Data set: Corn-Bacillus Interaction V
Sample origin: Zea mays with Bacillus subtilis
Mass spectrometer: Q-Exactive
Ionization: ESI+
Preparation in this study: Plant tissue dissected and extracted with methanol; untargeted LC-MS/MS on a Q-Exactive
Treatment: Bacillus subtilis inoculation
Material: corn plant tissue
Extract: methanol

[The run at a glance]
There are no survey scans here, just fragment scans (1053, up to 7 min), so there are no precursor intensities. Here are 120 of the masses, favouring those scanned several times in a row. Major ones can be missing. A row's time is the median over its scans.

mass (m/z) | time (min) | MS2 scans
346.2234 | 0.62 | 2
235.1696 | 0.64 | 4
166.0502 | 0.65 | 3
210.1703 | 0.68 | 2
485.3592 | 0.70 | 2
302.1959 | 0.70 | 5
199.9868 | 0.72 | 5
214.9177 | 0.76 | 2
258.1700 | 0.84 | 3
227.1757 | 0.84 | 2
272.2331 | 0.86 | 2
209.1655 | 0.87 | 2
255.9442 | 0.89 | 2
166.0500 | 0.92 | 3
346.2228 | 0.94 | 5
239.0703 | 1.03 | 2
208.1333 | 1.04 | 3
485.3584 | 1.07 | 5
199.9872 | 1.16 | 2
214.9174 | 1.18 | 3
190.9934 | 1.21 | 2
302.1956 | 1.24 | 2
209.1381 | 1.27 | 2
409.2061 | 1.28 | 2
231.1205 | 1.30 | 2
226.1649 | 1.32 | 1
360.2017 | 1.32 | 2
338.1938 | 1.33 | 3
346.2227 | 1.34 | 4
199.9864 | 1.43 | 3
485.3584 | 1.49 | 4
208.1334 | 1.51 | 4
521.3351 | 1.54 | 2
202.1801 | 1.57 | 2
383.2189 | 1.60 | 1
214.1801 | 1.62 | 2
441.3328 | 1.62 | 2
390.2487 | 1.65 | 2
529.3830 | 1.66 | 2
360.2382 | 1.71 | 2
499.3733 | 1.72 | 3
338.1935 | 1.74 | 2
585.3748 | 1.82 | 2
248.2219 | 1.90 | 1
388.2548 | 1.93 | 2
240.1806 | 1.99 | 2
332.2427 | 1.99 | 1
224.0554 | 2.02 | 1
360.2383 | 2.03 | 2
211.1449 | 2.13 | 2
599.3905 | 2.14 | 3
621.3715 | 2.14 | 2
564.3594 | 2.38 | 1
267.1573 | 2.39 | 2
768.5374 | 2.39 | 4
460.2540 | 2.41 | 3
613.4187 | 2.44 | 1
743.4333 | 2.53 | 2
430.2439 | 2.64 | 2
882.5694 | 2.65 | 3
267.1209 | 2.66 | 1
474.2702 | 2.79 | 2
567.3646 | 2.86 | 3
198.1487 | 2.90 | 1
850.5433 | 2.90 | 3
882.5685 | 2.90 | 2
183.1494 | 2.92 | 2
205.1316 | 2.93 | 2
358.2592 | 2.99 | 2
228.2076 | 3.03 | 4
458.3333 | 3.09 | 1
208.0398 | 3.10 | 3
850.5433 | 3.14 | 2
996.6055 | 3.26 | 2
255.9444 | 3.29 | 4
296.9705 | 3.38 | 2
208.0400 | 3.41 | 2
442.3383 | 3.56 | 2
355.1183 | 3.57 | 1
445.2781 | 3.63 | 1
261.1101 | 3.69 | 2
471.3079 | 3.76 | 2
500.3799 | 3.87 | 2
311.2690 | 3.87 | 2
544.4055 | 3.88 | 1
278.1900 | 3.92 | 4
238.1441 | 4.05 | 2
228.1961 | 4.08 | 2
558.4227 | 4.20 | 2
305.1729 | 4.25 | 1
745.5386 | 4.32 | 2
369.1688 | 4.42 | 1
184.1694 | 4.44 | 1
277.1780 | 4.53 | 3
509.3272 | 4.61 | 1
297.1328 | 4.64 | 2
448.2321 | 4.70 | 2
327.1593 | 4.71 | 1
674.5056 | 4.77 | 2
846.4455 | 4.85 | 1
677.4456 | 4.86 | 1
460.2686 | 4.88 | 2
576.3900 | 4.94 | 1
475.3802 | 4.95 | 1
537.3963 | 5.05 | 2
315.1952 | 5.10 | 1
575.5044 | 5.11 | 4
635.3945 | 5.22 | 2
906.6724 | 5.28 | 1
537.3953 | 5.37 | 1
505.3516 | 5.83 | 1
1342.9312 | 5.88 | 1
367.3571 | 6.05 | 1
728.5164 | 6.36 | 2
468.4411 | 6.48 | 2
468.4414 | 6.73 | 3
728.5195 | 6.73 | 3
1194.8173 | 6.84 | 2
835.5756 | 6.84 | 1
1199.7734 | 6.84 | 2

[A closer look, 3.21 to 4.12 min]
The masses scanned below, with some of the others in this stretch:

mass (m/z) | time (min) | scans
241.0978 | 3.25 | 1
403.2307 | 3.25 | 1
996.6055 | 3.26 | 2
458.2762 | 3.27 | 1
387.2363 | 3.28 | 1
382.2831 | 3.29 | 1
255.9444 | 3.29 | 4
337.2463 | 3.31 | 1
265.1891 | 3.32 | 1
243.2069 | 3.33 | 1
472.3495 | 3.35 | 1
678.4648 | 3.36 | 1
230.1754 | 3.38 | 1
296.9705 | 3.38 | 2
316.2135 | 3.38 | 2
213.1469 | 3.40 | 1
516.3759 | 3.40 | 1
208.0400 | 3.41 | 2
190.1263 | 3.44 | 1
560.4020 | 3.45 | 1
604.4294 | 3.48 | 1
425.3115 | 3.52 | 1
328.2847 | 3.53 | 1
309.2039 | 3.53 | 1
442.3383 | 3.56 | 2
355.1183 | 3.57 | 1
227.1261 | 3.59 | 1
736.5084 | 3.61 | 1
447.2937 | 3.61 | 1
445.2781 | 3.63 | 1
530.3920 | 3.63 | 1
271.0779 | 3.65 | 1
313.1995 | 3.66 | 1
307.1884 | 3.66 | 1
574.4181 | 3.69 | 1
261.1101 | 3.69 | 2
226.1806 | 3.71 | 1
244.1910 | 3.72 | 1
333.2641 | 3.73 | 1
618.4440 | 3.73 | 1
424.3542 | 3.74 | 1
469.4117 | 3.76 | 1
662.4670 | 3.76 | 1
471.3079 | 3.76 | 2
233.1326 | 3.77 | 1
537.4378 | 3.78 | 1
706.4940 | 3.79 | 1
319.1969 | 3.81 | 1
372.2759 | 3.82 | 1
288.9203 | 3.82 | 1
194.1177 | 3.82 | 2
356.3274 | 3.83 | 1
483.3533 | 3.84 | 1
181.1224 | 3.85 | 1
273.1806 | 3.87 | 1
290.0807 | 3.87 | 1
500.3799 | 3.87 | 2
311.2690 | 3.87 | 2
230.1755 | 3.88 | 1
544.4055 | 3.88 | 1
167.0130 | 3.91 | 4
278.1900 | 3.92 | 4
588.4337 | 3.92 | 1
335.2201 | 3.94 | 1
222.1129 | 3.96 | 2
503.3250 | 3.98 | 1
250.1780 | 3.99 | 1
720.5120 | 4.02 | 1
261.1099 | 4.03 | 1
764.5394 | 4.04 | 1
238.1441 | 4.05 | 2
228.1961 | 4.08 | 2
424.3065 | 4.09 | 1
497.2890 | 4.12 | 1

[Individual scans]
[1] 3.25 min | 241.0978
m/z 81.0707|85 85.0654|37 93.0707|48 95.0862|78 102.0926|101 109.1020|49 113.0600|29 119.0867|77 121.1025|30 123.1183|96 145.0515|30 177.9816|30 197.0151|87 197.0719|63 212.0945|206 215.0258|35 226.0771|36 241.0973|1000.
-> Fragments with one fitting formula: 113.0600 C6H9O2+, 95.0862 C7H11+, 85.0654 C5H9O+.

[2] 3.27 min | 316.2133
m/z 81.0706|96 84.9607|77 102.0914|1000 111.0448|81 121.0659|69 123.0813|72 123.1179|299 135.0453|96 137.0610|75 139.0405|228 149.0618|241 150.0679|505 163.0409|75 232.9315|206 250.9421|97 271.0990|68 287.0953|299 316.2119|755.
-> Likely formula C16H29NO5 ([M+H]+, ion C16H30NO5+). A better scan would help confirm this.
Structure candidates for C16H29NO5 [M+H]+, most likely first: COC(=O)CCC(=O)OCCN1C(C)(C)CC(O)CC1(C)C, p=9%; CC1(C)CC(OC(=O)CCCC(=O)O)CC(C)(C)N1CCO (in silico), p=3%; none of these, p=88%
Annotated peaks: 316.2119 = precursor; 150.0679 = C9H10O2+•; 123.0813 = C8H11O+ (C8H19NO4 lost); 111.0448 = C6H7O2+; 102.0914 = C5H12NO+; 81.0706 = C6H9+

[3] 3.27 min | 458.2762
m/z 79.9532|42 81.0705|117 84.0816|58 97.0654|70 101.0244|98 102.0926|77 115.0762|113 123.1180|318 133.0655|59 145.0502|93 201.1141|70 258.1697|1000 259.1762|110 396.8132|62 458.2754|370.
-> Fragments with one fitting formula: 97.0654 C6H9O+, 81.0705 C6H9+.

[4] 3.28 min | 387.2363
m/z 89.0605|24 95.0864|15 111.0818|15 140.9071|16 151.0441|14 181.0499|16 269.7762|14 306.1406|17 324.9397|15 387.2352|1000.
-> The ion is C18H36NaO7+. Another ion of the same compound would help confirm this.

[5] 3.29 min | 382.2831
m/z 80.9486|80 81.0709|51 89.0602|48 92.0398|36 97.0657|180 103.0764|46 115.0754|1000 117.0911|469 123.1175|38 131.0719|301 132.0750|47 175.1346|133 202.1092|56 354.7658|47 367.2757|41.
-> Fragments with one fitting formula: 117.0911 C6H13O2+, 115.0754 C6H11O2+.

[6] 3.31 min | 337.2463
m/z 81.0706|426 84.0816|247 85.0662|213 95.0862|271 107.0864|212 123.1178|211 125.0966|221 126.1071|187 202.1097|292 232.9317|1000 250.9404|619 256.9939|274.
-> Fragments with one fitting formula: 125.0966 C8H13O+, 95.0862 C7H11+, 81.0706 C6H9+.

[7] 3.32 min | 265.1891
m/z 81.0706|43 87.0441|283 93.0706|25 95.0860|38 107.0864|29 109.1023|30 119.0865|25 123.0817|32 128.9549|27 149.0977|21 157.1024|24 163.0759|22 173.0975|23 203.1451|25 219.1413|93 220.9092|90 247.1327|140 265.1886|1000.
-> Likely formula C13H26N2O2 ([M+Na]+, ion C13H26N2NaO2+). Likely class: Fatty Acyls. Another ion of the same compound would help confirm this.
Annotated peaks: 265.1886 = precursor; 119.0865 = C9H11+; 107.0864 = C8H11+; 95.0860 = C7H11+ (C6H15N2NaO2 lost); 93.0706 = C7H9+; 87.0441 = C4H7O2+ (C9H19N2Na lost); 81.0706 = C6H9+ (C7H17N2NaO2 lost)

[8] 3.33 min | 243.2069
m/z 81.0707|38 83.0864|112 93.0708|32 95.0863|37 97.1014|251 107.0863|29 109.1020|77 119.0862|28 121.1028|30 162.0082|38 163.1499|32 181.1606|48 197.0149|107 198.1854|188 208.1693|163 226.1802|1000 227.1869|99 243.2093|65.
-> Comes out with scan 7, and the two masses fit one molecule, C13H26N2O2, as [M+Na]+ there and [M+H]+ here. From this scan alone: Formula candidates: C13H27N2O2+, score 0.92. Top candidate: [M+H]+ of C13H26N2O2. Assuming C13H27N2O2+: assigned product ions: 226.1802 C13H24NO2+, 208.1693 C13H22NO+, 198.1854 C12H24NO+, 109.1020 C8H13+, 97.1014 C7H13+, 83.0864 C6H11+. Losses from the precursor: NH3 to 226.1802, H2O + NH3 to 208.1693, CH3NO to 198.1854.

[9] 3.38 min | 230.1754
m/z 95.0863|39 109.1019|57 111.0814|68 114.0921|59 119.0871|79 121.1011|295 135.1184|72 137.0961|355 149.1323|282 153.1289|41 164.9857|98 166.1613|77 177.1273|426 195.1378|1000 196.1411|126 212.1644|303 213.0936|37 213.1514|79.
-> The ion is C12H24NO3+. Likely class: Lactones.
Annotated peaks: 212.1644 = C12H22NO2+ (H2O lost); 195.1378 = C12H19O2+ (H2O + NH3 lost); 177.1273 = C12H17O+ (2 H2O + NH3 lost); 149.1323 = C11H17+; 137.0961 = C9H13O+; 121.1011 = C9H13+; 111.0814 = C7H11O+ (C5H13NO2 lost); 109.1019 = C8H13+ (C4H11NO3 lost)

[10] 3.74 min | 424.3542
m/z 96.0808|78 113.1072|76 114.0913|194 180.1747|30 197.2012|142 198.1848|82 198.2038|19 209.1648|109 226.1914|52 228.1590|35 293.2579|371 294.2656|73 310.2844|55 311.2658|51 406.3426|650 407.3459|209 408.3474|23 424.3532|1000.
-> The ion is C24H46N3O3+.
Annotated peaks: 424.3532 = precursor; 406.3426 = C24H44N3O2+ (H2O lost); 310.2844 = C18H36N3O+ (C6H10O2 lost); 293.2579 = C18H33N2O+ (C6H13NO2 lost); 228.1590 = C12H22NO3+ (C12H24N2 lost); 226.1914 = C12H24N3O+ (C12H22O2 lost); 209.1648 = C12H21N2O+; 198.1848 = C12H24NO+; 197.2012 = C12H25N2+; 180.1747 = C12H22N+; 114.0913 = C6H12NO+; 113.1072 = C6H13N2+; 96.0808 = C6H10N+

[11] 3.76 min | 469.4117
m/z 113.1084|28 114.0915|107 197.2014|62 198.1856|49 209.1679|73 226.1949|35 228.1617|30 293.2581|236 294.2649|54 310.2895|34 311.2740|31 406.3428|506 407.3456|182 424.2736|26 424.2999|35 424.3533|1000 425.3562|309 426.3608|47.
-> Losses from the precursor: C2H7N to 424.3533. Fragments with one fitting formula: 114.0915 C6H12NO+.

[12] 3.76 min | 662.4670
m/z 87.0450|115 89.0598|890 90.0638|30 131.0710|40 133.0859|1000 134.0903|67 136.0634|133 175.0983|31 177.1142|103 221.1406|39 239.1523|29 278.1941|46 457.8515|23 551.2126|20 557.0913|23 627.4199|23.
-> Likely formula C31H64O13 ([M+NH4]+, ion C31H68NO13+).
Structure candidates for C31H64O13 [M+NH4]+, most likely first: CCCCCCCOCCOCCOCCOCCOCCOCCOCCOCCOCCOCCOCCOCCO, p=19%; CC(CO)OCC(C)OCC(C)OCC(C)OCC(C)OCC(C)OCC(C)OCCOCCOCCOCCOCCO (in silico), p=7%; none of these, p=74%
Annotated peaks: 177.1142 = C11H15NO+•; 133.0859 = C6H13O3+; 89.0598 = C4H9O2+; 87.0450 = C4H7O2+

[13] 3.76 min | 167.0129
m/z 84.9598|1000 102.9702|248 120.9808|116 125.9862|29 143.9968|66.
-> Reads as inorganic or metal-containing ion.

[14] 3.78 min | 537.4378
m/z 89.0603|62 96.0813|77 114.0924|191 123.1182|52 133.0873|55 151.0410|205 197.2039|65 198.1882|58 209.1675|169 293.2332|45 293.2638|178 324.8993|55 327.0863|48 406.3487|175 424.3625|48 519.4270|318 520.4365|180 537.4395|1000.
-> Losses from the precursor: H2O to 519.4270. Fragments with one fitting formula: 96.0813 C6H10N+, 89.0603 C4H9O2+. Commonly read as 89.0603 (polyethylene glycol unit), though other structures fit.

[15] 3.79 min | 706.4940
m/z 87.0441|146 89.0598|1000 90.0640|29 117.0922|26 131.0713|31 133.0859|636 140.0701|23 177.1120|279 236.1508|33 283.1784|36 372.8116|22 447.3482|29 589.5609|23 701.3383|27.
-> Likely formula C33H68O14 ([M+NH4]+, ion C33H72NO14+).
Structure candidates for C33H68O14 [M+NH4]+, most likely first: CCCCCCCOCCOCCOCCOCCOCCOCCOCCOCCOCCOCCOCCOCCOCCO (in silico), p=20%; none of these, p=80%
Annotated peaks: 177.1120 = C8H17O4+; 133.0859 = C6H13O3+; 89.0598 = C4H9O2+; 87.0441 = C4H7O2+

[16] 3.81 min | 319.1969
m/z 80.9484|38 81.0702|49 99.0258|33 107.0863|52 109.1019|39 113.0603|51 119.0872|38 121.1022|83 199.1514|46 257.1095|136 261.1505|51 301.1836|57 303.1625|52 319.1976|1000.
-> Fragments with one fitting formula: 113.0603 C6H9O2+, 81.0702 C6H9+.

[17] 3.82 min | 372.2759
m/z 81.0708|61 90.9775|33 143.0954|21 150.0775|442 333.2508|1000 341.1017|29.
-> Best ion formula, uncertain: C20H38NO5+. A better scan would help confirm this.
Annotated peaks: 81.0708 = C6H9+

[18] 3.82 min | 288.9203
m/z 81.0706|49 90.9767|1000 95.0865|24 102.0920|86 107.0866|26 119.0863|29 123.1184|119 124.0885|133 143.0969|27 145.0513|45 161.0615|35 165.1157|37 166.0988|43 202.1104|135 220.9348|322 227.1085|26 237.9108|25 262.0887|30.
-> Reads as inorganic or metal-containing ion.

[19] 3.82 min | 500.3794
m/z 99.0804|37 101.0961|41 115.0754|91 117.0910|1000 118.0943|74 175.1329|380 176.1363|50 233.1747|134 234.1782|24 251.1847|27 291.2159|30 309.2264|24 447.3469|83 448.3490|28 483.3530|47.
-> Likely PPG (8), CC(O)COC(C)COC(C)COC(C)COC(C)COC(C)COC(C)COC(C)CO (C24H50O9, [M+NH4]+). Likely class: Organooxygen compounds.
Structure candidates for C24H50O9 [M+NH4]+, most likely first: PPG (8), CC(O)COC(C)COC(C)COC(C)COC(C)COC(C)COC(C)COC(C)CO, p=77%; OCCCOCCCOCCCOCCCOCCCOCCCOCCCOCCCO, p=5%; CC(O)COC(C)COC(C)COC(C)COCC(C)OCC(C)OCC(C)OCC(C)O, p=4%; none of these, p=14%
Annotated peaks: 483.3530 = C24H51O9+ (NH3 lost); 233.1747 = C12H25O4+; 175.1329 = C9H19O3+; 117.0910 = C6H13O2+; 115.0754 = C6H11O2+; 101.0961 = C6H13O+

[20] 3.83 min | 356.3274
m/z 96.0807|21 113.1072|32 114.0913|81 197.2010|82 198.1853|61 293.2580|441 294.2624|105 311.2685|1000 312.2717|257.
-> Formula candidates: C20H42N3O2+, score 0.77. Top candidate: [M+H]+ of C20H41N3O2. Assuming C20H42N3O2+: assigned ions: 311.2685 C18H35N2O2+, 293.2580 C18H33N2O+, 198.1853 C12H24NO+, 197.2010 C12H25N2+, 114.0913 C6H12NO+. Losses from the precursor: C2H7N to 311.2685.

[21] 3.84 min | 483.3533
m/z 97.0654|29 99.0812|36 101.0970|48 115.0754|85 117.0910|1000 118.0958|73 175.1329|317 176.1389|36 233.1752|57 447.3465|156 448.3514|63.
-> Elutes with scan 19, and together they fit one molecule, C24H50O9, as [M+NH4]+ there and [M+H]+ here. Tentatively PPG (8), CC(O)COC(C)COC(C)COC(C)COC(C)COC(C)COC(C)COC(C)CO (C24H50O9, [M+H]+). Likely class: Organooxygen compounds.
Structure candidates for C24H50O9 [M+H]+, most likely first: PPG (8), CC(O)COC(C)COC(C)COC(C)COC(C)COC(C)COC(C)COC(C)CO, p=62%; CC(O)COC(C)COC(C)COC(C)COCC(C)OCC(C)OCC(C)OCC(C)O, p=6%; OCCCOCCCOCCCOCCCOCCCOCCCOCCCOCCCO, p=6%; none of these, p=26%
Annotated peaks: 233.1752 = C12H25O4+; 175.1329 = C9H19O3+; 117.0910 = C6H13O2+; 115.0754 = C6H11O2+; 101.0970 = C6H13O+

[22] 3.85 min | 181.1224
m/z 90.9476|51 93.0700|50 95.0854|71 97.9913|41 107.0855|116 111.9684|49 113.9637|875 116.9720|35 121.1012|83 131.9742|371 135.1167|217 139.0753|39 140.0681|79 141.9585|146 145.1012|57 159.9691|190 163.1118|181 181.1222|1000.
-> The ion is C11H17O2+. A better scan would help confirm this. Some main peaks are unassigned, so the spectrum may be mixed.

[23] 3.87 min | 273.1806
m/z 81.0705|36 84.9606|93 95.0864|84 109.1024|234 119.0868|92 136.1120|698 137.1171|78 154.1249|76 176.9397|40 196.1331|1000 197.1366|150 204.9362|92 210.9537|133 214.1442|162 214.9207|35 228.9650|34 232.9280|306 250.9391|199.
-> Likely formula C13H21NO4 ([M+NH4]+, ion C13H25N2O4+).
Annotated peaks: 214.1442 = C11H20NO3+ (C2H5NO lost); 196.1331 = C11H18NO2+ (C2H7NO2 lost); 136.1120 = C9H14N+ (C4H11NO4 lost); 95.0864 = C7H11+ (C6H14N2O4 lost)

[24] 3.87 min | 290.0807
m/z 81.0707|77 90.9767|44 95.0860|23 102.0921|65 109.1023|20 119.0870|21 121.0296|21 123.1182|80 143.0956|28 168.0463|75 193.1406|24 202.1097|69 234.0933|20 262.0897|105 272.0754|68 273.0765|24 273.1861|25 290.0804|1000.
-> Best ion formula, uncertain: C18H12NO3+. A better scan would help confirm this.

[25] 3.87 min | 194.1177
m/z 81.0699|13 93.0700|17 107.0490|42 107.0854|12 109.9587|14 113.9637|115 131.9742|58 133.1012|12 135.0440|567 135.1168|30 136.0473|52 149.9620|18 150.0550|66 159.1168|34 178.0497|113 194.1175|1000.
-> Likely formula C11H15NO2 ([M+H]+, ion C11H16NO2+).
Annotated peaks: 194.1175 = precursor; 150.0550 = C8H8NO2+ (C3H8 lost); 135.1168 = C10H15+ (CHNO2 lost); 135.0440 = C8H7O2+ (C3H9N lost); 107.0490 = C7H7O+ (C4H9NO lost)

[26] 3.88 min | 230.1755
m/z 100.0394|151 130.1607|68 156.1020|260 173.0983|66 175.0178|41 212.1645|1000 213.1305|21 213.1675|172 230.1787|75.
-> Likely formula C12H23NO3 ([M+H]+, ion C12H24NO3+). Likely class: Fatty Acyls.
Structure candidates for C12H23NO3 [M+H]+, most likely first: 4-(dibutylamino)-4-oxobutanoic acid, CCCCN(CCCC)C(=O)CCC(=O)O, p=32%; 4-(octylamino)-4-oxobutanoic acid, CCCCCCCCNC(=O)CCC(=O)O, p=4%; 4-[bis(2-methylpropyl)amino]-4-oxobutanoic acid, CC(C)CN(CC(C)C)C(=O)CCC(=O)O, p=4%; none of these, p=60%
Annotated peaks: 212.1645 = C12H22NO2+ (H2O lost); 156.1020 = C8H14NO2+ (C4H10O lost); 100.0394 = C4H6NO2+ (C8H18O lost)

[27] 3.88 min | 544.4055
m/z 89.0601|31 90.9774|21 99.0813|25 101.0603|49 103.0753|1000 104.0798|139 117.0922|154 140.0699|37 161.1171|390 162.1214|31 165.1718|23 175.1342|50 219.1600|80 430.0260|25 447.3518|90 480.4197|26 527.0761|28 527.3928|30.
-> Fragments with one fitting formula: 161.1171 C8H17O3+, 103.0753 C5H11O2+.

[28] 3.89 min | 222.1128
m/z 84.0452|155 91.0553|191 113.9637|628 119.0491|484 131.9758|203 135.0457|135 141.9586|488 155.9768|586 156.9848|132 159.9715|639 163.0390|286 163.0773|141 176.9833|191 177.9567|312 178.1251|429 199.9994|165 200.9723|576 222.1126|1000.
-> Best ion formula, uncertain: C12H16NO3+. A better scan would help confirm this. Some main peaks are unassigned, so the spectrum may be mixed.

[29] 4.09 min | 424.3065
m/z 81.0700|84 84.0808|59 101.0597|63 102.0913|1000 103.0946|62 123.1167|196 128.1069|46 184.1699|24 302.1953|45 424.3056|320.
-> The ion is C24H42NO5+.
Annotated peaks: 424.3056 = precursor; 302.1953 = C15H28NO5+ (C9H14 lost); 128.1069 = C7H14NO+; 102.0913 = C5H12NO+; 101.0597 = C5H9O2+; 84.0808 = C5H10N+; 81.0700 = C6H9+

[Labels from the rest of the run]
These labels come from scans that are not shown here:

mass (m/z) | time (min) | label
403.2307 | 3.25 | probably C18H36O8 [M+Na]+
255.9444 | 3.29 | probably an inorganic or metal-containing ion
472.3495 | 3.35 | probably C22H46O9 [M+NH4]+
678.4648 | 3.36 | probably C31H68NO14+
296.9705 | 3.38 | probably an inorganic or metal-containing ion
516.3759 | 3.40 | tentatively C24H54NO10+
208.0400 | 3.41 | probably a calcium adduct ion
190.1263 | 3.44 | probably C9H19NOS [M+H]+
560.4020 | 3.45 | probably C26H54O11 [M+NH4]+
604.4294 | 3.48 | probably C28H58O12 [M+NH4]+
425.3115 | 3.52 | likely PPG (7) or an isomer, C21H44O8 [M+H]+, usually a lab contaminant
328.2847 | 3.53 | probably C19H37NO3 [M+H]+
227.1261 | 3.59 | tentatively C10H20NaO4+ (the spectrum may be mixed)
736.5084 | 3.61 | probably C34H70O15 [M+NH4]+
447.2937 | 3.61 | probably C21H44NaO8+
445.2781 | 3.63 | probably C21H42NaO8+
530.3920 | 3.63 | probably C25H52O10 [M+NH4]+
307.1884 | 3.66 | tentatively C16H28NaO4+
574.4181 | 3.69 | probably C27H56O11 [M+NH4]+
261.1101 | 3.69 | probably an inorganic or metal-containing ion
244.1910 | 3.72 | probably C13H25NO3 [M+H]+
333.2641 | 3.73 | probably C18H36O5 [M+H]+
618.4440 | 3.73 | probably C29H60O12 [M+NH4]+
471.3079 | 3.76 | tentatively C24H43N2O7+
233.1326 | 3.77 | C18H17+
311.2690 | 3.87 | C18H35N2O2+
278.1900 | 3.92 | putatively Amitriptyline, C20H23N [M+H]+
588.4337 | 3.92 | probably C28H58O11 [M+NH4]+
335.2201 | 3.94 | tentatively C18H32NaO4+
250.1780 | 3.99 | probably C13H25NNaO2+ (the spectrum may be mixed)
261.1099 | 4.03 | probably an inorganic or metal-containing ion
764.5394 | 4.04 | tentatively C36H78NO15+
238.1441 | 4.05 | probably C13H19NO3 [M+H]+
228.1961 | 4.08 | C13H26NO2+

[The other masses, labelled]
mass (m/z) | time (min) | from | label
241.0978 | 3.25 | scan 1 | unknown
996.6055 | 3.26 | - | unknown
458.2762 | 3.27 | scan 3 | unknown
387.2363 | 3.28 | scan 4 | probably C18H36NaO7+
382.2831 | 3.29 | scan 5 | unknown
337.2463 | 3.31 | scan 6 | unknown
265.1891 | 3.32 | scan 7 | probably C13H26N2O2 [M+Na]+
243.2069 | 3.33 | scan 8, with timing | probably [M+H]+ of the molecule that gives 265.1891 (C13H26N2O2)
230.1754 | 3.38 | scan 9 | C12H24NO3+
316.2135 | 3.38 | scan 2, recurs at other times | probably C16H29NO5 [M+H]+ (perhaps background, or a peak's tail)
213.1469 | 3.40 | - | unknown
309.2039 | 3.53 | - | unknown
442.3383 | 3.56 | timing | probably [M+NH4]+ of the molecule that gives 425.3115 (likely PPG (7) or an isomer), usually a lab contaminant
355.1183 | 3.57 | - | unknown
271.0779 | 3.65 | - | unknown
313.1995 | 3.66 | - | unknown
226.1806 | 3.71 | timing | probably [M+H-H2O]+ of the molecule that gives 244.1910 (C13H25NO3)
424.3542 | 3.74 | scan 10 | C24H46N3O3+
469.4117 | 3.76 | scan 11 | unknown
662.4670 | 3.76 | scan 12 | probably C31H64O13 [M+NH4]+
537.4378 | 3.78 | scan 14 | unknown
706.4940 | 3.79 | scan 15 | probably C33H68O14 [M+NH4]+
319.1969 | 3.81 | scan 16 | unknown
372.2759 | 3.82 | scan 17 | tentatively C20H38NO5+
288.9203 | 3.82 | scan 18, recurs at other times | probably an inorganic or metal-containing ion (perhaps background, or a peak's tail)
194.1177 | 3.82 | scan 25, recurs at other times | probably C11H15NO2 [M+H]+ (perhaps background, or a peak's tail)
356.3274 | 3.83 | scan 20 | unknown
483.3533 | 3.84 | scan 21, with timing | probably [M+H]+ of the molecule that gives 500.3799 (likely PPG (8)), usually a lab contaminant
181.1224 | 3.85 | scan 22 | probably C11H17O2+ (the spectrum may be mixed)
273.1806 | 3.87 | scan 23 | probably C13H21NO4 [M+NH4]+
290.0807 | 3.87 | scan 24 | tentatively C18H12NO3+
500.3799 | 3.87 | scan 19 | likely PPG (8), C24H50O9 [M+NH4]+, usually a lab contaminant
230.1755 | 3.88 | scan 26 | probably C12H23NO3 [M+H]+
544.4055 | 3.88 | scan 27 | unknown
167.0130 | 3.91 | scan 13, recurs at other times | probably an inorganic or metal-containing ion (perhaps background, or a peak's tail)
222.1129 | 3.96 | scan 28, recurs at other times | tentatively C12H16NO3+ (the spectrum may be mixed) (perhaps background, or a peak's tail)
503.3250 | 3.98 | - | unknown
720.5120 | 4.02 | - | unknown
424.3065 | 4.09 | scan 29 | C24H42NO5+
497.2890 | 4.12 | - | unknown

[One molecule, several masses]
- At 3.32 min, 2 masses probably come from one molecule, C13H26N2O2: 265.1891 [M+Na]+ and 243.2069 [M+H]+.
- At 3.52 min, 2 masses probably come from one molecule, likely PPG (7) or an isomer (C21H44O8), usually a lab contaminant: 425.3115 [M+H]+ and 442.3383 [M+NH4]+.
- At 3.72 min, 2 masses probably come from one molecule, C13H25NO3: 244.1910 [M+H]+ and 226.1806 [M+H-H2O]+.
- At 3.87 min, 2 masses probably come from one molecule, likely PPG (8) (C24H50O9), usually a lab contaminant: 500.3799 [M+NH4]+ and 483.3533 [M+H]+.